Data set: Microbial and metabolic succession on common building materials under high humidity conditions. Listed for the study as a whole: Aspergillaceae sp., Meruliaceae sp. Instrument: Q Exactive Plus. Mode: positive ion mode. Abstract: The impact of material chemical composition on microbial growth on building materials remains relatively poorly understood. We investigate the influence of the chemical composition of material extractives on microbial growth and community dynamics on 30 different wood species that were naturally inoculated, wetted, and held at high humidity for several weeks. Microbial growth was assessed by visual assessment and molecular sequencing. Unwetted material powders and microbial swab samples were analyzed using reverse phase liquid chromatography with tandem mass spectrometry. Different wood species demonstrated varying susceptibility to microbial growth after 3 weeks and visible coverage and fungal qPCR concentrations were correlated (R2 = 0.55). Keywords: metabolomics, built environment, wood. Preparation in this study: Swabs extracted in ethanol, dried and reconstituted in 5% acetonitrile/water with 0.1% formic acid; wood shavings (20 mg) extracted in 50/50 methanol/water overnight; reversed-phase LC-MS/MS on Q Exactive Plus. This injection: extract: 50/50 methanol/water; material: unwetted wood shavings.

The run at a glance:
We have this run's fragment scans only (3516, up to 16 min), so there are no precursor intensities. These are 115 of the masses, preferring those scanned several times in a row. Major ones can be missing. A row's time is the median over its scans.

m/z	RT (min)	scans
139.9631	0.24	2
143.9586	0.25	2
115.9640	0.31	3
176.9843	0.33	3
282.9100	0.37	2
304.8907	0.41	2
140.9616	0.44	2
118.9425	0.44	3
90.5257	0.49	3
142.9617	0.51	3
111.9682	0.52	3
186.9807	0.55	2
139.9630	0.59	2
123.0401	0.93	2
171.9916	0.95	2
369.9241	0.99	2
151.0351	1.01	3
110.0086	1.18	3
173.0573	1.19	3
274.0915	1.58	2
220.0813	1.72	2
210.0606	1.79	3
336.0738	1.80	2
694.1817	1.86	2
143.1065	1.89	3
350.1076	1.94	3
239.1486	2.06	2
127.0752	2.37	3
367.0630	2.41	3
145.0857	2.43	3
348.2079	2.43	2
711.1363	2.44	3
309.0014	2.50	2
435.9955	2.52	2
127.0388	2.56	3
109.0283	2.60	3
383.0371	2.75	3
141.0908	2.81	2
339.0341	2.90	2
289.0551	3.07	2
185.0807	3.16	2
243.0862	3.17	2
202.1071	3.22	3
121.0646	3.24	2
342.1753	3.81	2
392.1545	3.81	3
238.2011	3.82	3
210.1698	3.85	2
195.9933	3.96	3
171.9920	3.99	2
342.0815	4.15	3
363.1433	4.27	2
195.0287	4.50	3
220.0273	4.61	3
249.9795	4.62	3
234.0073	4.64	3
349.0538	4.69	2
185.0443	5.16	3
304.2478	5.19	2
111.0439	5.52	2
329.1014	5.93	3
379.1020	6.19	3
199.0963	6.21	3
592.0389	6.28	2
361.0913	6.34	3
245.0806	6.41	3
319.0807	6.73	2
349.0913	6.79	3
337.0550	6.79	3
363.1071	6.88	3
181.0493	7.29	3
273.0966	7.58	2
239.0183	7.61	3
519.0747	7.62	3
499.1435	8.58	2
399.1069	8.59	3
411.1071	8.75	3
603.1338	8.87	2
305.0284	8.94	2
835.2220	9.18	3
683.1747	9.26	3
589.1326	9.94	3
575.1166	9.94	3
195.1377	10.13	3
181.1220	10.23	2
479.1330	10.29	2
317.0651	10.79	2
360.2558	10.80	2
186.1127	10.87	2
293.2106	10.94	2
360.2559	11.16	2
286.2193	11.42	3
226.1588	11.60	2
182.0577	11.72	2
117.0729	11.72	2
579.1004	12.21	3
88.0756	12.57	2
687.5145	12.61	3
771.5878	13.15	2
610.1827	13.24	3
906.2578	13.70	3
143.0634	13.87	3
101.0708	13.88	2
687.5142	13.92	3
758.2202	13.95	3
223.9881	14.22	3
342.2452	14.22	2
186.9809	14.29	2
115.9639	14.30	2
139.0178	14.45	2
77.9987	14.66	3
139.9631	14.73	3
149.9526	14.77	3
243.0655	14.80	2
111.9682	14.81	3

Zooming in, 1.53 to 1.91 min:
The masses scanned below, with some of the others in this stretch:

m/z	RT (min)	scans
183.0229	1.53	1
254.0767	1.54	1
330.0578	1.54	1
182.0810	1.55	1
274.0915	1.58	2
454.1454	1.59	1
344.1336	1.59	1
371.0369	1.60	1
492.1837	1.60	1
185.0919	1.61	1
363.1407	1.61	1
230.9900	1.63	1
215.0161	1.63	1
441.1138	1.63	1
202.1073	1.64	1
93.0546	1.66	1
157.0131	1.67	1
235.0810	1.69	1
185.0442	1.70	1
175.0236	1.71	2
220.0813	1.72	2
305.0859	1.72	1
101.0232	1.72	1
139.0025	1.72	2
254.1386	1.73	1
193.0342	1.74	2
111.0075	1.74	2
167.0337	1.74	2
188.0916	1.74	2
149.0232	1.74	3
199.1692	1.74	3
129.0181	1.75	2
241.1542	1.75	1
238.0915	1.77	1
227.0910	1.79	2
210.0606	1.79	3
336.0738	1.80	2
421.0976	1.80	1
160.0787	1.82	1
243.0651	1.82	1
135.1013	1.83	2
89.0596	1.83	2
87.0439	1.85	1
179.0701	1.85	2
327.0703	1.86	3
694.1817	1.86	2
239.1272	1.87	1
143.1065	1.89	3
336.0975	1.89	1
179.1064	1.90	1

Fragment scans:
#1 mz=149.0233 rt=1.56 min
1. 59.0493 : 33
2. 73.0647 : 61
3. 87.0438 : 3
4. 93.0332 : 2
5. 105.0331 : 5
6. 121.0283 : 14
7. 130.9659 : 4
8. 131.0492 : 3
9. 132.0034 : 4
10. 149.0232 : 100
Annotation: The ion is C8H5O3+. This scan alone may not settle the call.

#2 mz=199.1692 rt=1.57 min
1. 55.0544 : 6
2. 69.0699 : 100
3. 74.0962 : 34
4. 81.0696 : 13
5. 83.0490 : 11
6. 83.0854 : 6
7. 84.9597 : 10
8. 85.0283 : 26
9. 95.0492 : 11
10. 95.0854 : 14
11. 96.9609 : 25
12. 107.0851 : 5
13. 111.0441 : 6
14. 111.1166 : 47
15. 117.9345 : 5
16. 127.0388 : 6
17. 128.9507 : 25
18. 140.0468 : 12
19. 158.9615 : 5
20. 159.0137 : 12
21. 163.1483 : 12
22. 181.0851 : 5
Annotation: C12H23O2+; most likely C12H22O2 as [M+H]+. No structure assigned. Estimated probability 0.85.
Fragment ions:
55.0544 C4H7+ loss of C8H16O2
69.0699 C5H9+ loss of C7H14O2
81.0696 C6H9+ loss of C6H14O2
83.0490 C5H7O+ loss of C7H16O
83.0854 C6H11+ loss of C6H12O2
85.0283 C4H5O2+ loss of C8H18
95.0492 C6H7O+
95.0854 C7H11+ loss of C5H12O2
107.0851 C8H11+
111.1166 C8H15+ loss of C4H8O2
163.1483 C12H19+ loss of 2 H2O

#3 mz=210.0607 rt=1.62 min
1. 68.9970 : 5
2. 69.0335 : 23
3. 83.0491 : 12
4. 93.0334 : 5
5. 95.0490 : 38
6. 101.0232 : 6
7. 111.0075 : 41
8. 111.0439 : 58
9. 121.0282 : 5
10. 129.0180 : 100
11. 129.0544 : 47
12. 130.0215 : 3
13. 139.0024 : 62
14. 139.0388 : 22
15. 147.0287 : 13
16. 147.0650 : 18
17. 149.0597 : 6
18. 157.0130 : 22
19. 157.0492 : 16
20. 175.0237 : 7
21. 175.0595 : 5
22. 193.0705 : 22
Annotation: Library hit: Citric acid; C6H8O7; [M+NH4]+; O=C(O)CC(O)(CC(=O)O)C(=O)O. A positional isomer or stereoisomer could give the same spectrum.
Fragment ions:
68.9970 C3HO2+
69.0335 C4H5O+ loss of C2H7NO6
83.0491 C5H7O+ loss of CH5NO6
111.0075 C5H3O3+
129.0180 C5H5O4+
147.0287 C5H7O5+ loss of CH5NO2
157.0130 C6H5O5+ loss of 2 H2O + NH3
175.0237 C6H7O6+ loss of H2O + NH3

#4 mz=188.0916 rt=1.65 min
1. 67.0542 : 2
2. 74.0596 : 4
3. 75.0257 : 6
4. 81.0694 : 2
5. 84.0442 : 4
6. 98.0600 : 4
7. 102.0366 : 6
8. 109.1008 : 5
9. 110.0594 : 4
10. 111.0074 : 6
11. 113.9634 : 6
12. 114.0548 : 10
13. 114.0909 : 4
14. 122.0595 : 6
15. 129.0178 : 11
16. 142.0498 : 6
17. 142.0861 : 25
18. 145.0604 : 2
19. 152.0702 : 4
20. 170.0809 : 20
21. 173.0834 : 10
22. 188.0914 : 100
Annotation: The ion is C8H14NO4+. Estimated probability 1.00.
Fragment ions:
67.0542 C5H7+ loss of C3H7NO4
74.0596 C3H8NO+ loss of C5H6O3
81.0694 C6H9+ loss of C2H5NO4
84.0442 C4H6NO+ loss of C4H8O3
98.0600 C5H8NO+ loss of C3H6O3
110.0594 C6H8NO+ loss of C2H6O3
111.0074 C5H3O3+
114.0548 C5H8NO2+ loss of C3H6O2
114.0909 C6H12NO+ loss of C2H2O3
122.0595 C7H8NO+
129.0178 C5H5O4+ loss of C3H9N
142.0498 C6H8NO3+ loss of C2H6O
142.0861 C7H12NO2+ loss of CH2O2
152.0702 C8H10NO2+ loss of 2 H2O
170.0809 C8H12NO3+ loss of H2O
188.0914 C8H14NO4+ precursor

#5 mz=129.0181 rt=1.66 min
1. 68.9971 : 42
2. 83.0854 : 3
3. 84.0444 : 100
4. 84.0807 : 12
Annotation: Mass differences fit C2H4O2 to 68.9971.

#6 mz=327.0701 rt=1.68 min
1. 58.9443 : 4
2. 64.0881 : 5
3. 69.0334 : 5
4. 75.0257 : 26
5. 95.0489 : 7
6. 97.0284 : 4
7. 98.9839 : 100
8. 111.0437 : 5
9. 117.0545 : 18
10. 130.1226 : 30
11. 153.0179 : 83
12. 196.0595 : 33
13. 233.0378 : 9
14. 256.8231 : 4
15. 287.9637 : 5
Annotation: The ion is C14H15O9+.

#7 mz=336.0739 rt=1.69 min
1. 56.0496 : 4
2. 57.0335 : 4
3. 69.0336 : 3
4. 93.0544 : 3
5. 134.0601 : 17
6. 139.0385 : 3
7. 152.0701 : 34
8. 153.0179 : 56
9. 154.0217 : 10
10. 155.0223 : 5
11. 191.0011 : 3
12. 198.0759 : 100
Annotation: Tentative formulas, best first: C15H15ClN3O4+ 0.14.

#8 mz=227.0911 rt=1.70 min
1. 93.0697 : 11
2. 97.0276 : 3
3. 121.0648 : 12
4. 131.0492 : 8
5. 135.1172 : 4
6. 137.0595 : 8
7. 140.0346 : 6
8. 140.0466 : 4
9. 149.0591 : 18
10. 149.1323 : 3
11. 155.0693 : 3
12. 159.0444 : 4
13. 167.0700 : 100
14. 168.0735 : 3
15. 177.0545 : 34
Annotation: C11H15O5+; most likely C11H14O5 as [M+H]+. No structure assigned. Estimated probability 0.96.
Fragment ions:
93.0697 C7H9+ loss of C4H6O5
121.0648 C8H9O+ loss of C3H6O4
131.0492 C9H7O+
137.0595 C8H9O2+ loss of C3H6O3
149.0591 C9H9O2+ loss of C2H6O3
159.0444 C10H7O2+
167.0700 C9H11O3+ loss of C2H4O2
177.0545 C10H9O3+

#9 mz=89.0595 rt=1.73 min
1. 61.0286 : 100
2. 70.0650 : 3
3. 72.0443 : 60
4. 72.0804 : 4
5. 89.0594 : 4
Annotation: [M+H]+ of C4H8O2; a weak lead is Ethyl acetate, CCOC(C)=O or something close to it. Estimated probability 0.51.
Chance of each structure for C4H8O2 [M+H]+:
Ethyl acetate, CCOC(C)=O 41%
something else 59%
Fragment ions:
61.0286 C2H5O2+ loss of C2H4
89.0594 C4H9O2+ precursor

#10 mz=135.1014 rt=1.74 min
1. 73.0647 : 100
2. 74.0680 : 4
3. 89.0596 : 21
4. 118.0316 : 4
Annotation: [M+H]+ of C6H14O3, probably 2-(2-Ethoxyethoxy)ethanol, CCOCCOCCO. Estimated probability 0.80.
Chance of each structure for C6H14O3 [M+H]+:
2-(2-Ethoxyethoxy)ethanol, CCOCCOCCO 80%
something else 20%
Fragment ions:
73.0647 C4H9O+ from *CCOCC
89.0596 C4H9O2+ loss of C2H6O

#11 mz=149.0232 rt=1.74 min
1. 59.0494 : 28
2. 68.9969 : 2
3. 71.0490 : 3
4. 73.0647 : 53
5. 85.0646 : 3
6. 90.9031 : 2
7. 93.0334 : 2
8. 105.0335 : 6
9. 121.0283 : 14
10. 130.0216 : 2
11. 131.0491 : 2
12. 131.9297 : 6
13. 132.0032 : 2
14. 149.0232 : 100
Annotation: The ion is C8H5O3+. This scan alone may not settle the call.

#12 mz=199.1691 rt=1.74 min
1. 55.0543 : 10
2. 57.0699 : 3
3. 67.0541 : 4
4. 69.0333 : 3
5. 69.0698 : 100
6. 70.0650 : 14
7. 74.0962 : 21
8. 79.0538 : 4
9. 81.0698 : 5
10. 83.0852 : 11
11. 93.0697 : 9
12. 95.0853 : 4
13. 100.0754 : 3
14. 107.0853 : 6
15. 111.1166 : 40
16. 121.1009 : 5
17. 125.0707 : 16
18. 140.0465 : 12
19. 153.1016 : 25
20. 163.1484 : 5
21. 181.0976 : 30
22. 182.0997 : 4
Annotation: Fragments with one fitting formula: 111.1166 C8H15+, 83.0852 C6H11+, 81.0698 C6H9+, 69.0698 C5H9+, 55.0543 C4H7+.

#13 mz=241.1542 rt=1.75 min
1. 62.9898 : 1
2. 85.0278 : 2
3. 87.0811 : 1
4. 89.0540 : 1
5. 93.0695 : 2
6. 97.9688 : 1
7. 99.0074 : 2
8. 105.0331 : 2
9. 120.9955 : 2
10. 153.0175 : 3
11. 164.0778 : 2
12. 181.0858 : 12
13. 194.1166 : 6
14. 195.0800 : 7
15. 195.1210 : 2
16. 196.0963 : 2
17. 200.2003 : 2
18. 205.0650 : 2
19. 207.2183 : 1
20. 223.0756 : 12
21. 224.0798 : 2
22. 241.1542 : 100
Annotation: Ion formula probably C12H21N2O3+. This scan alone may not settle the call.

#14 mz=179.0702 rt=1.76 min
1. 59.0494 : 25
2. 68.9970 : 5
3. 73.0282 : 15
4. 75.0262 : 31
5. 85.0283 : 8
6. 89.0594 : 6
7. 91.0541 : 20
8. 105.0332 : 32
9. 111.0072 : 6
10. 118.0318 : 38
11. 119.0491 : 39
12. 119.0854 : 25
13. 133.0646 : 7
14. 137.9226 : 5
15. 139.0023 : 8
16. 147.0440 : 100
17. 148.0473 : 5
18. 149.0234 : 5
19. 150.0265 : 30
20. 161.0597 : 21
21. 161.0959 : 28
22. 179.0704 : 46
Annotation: C10H11O3+; most likely C10H10O3 as [M+H]+. No structure assigned. Estimated probability 0.83.
Fragment ions:
59.0494 C3H7O+ loss of C7H4O2
68.9970 C3HO2+ loss of C7H10O
73.0282 C3H5O2+ loss of C7H6O
85.0283 C4H5O2+ loss of C6H6O
91.0541 C7H7+ loss of C3H4O3
105.0332 C7H5O+ loss of C3H6O2
111.0072 C5H3O3+ loss of C5H8
119.0491 C8H7O+ loss of C2H4O2
133.0646 C9H9O+ loss of CH2O2
147.0440 C9H7O2+ loss of CH4O
149.0234 C8H5O3+ loss of C2H6
161.0597 C10H9O2+ loss of H2O
179.0704 C10H11O3+ precursor

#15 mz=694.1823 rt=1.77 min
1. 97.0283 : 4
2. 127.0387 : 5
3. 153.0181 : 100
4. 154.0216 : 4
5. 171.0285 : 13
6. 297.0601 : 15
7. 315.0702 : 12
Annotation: C27H36NO20+; most likely C27H32O20 as [M+NH4]+. No structure assigned. Estimated probability 0.96.
Fragment ions:
127.0387 C6H7O3+
153.0181 C7H5O4+
171.0285 C7H7O5+
297.0601 C13H13O8+
315.0702 C13H15O9+

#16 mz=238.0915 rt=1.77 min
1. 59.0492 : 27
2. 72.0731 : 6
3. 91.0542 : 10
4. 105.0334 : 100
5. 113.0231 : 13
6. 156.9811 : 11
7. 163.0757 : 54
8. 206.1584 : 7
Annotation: C8H16NO7+; most likely C8H12O7 as [M+NH4]+. No structure assigned. This scan alone may not settle the call. Estimated probability 0.88.
Fragment ions:
59.0492 C3H7O+ loss of C5H9NO6
91.0542 C7H7+
105.0334 C7H5O+
113.0231 C5H5O3+

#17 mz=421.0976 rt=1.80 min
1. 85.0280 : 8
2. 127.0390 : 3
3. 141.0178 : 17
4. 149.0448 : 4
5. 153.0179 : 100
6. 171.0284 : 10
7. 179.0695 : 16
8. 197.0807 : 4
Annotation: Fragments with one fitting formula: 85.0280 C4H5O2+. Tentative formulas, best first: C17H17N4O9+ 0.14.

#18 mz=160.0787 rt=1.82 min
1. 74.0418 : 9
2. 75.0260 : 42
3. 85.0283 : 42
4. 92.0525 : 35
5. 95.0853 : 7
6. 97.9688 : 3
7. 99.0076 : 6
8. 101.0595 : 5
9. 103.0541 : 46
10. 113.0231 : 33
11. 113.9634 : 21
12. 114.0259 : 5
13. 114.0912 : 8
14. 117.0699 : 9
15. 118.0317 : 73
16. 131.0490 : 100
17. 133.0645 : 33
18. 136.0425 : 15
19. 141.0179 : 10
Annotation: Ion formula probably C7H14NOS+. This scan alone may not settle the call. Some main peaks are unassigned, so the spectrum may be mixed.

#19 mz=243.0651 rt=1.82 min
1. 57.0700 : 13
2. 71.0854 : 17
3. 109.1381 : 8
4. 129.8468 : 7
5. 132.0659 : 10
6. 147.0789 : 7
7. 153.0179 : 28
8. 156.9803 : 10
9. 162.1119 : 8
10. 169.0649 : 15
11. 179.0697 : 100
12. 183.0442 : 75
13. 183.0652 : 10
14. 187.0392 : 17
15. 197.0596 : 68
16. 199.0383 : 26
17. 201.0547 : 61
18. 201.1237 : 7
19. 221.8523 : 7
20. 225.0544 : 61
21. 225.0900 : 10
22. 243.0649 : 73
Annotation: The ion is C14H11O4+. Estimated probability 0.99.
Fragment ions:
153.0179 C7H5O4+ loss of C7H6
169.0649 C12H9O+ loss of C2H2O3
183.0442 C12H7O2+ loss of C2H4O2
187.0392 C11H7O3+ loss of C3H4O
197.0596 C13H9O2+ loss of CH2O2
199.0383 C12H7O3+ loss of C2H4O
201.0547 C12H9O3+ loss of C2H2O
225.0544 C14H9O3+ loss of H2O
243.0649 C14H11O4+ precursor

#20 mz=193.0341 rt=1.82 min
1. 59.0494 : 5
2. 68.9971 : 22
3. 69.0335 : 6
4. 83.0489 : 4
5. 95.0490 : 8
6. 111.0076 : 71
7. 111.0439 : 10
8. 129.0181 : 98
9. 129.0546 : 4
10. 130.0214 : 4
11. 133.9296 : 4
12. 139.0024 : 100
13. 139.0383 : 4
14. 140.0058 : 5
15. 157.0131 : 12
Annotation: This mass peaks at the same time as that of scan 3, and the two masses fit one molecule, C6H8O7, as [M+NH4]+ there and [M+H]+ here. [M+H]+, C6H8O7, O=C(O)CC(O)(CC(=O)O)C(=O)O, Citric acid [level 2]. Belongs to Carboxylic acids and derivatives.
Fragment ions:
68.9971 C3HO2+ loss of C3H8O5
111.0076 C5H3O3+
129.0181 C5H5O4+ loss of CH2O2 + H2O
157.0131 C6H5O5+ loss of 2 H2O

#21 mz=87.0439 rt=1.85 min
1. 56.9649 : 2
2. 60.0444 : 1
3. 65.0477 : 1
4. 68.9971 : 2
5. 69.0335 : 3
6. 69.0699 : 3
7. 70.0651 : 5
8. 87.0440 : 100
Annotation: Mass differences fit H2O to 69.0335. Fragments with one fitting formula: 69.0335 C4H5O+.

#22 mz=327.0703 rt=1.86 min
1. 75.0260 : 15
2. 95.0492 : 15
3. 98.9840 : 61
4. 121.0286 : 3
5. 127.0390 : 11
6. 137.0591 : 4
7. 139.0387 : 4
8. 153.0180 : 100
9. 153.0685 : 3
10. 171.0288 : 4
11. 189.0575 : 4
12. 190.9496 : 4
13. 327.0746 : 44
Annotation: The ion is C14H15O9+. Estimated probability 0.94.
Fragment ions:
95.0492 C6H7O+
127.0390 C6H7O3+
137.0591 C8H9O2+ loss of C6H6O7
153.0180 C7H5O4+ loss of C7H10O5
171.0288 C7H7O5+ loss of C7H8O4

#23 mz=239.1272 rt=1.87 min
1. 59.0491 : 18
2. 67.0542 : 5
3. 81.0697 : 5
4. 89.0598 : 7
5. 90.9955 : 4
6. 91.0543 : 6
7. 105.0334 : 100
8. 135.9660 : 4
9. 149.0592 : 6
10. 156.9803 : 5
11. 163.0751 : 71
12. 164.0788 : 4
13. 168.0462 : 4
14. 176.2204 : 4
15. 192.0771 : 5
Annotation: C13H19O4+; most likely C13H18O4 as [M+H]+. No structure assigned. Estimated probability 0.97.
Chance of each structure for C13H18O4 [M+H]+:
2-[2-(2-methoxyethoxy)ethoxy]-1-phenylethanone, COCCOCCOCC(=O)c1ccccc1 14%
1-(2-hydroxypropoxy)propan-2-yl benzoate, CC(O)COCC(C)OC(=O)c1ccccc1 9%
something else 77%
Fragment ions:
59.0491 C3H7O+ loss of C10H12O3
67.0542 C5H7+ loss of C8H12O4
81.0697 C6H9+ loss of C7H10O4
89.0598 C4H9O2+ loss of C9H10O2
91.0543 C7H7+ loss of C6H12O4
105.0334 C7H5O+ loss of C6H14O3
149.0592 C9H9O2+ loss of C4H10O2
163.0751 C10H11O2+ loss of C3H8O2

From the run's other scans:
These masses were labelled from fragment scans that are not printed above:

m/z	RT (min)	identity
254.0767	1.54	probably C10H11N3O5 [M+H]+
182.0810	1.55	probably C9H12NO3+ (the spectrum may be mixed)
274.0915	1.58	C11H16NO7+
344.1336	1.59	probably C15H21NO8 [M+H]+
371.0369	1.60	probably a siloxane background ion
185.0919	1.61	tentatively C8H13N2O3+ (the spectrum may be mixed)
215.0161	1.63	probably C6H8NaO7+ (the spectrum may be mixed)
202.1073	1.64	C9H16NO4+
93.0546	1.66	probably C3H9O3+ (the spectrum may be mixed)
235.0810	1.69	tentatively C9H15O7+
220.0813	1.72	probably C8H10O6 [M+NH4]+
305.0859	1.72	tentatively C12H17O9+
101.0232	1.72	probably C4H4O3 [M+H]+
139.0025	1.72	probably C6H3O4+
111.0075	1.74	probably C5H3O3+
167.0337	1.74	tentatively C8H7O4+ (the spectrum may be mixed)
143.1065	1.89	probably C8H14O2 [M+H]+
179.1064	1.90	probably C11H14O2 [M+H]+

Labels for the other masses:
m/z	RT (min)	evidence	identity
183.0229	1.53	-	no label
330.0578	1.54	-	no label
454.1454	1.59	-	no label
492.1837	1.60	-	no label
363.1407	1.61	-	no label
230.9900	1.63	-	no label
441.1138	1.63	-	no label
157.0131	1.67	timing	probably [M+H-2H2O]+ of the molecule that gives 193.0342 (putatively Citric acid)
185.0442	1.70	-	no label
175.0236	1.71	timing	probably [M+H-H2O]+ of the molecule that gives 193.0342 (putatively Citric acid)
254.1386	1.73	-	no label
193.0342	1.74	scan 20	putatively Citric acid, C6H8O7 [M+H]+
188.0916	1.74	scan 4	C8H14NO4+
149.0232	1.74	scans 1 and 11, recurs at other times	probably C8H5O3+ (perhaps background, or a peak's tail)
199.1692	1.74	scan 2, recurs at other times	probably C12H22O2 [M+H]+ (perhaps background, or a peak's tail)
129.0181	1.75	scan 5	no label
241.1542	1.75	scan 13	tentatively C12H21N2O3+
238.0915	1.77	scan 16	probably C8H12O7 [M+NH4]+
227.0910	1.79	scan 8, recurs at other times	probably C11H14O5 [M+H]+ (perhaps background, or a peak's tail)
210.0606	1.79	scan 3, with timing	probably [M+NH4]+ of the molecule that gives 193.0342 (putatively Citric acid)
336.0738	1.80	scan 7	no label
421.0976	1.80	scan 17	no label
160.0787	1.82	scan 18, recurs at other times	tentatively C7H14NOS+ (the spectrum may be mixed) (perhaps background, or a peak's tail)
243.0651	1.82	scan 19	C14H11O4+
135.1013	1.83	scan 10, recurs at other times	likely 2-(2-Ethoxyethoxy)ethanol, C6H14O3 [M+H]+, usually a lab contaminant (perhaps background, or a peak's tail)
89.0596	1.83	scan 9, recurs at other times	tentatively Ethyl acetate or an isomer, C4H8O2 [M+H]+, usually a lab contaminant (perhaps background, or a peak's tail)
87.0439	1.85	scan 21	no label
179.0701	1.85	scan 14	probably C10H10O3 [M+H]+
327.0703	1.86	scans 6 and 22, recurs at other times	probably C14H15O9+ (perhaps background, or a peak's tail)
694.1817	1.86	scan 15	probably C27H32O20 [M+NH4]+
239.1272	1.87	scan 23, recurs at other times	probably C13H18O4 [M+H]+ (perhaps background, or a peak's tail)
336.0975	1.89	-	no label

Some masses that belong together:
- At 1.74 min, 4 masses probably come from one molecule, putatively Citric acid (C6H8O7): 193.0342 [M+H]+, 210.0606 [M+NH4]+, 175.0236 [M+H-H2O]+ and 157.0131 [M+H-2H2O]+.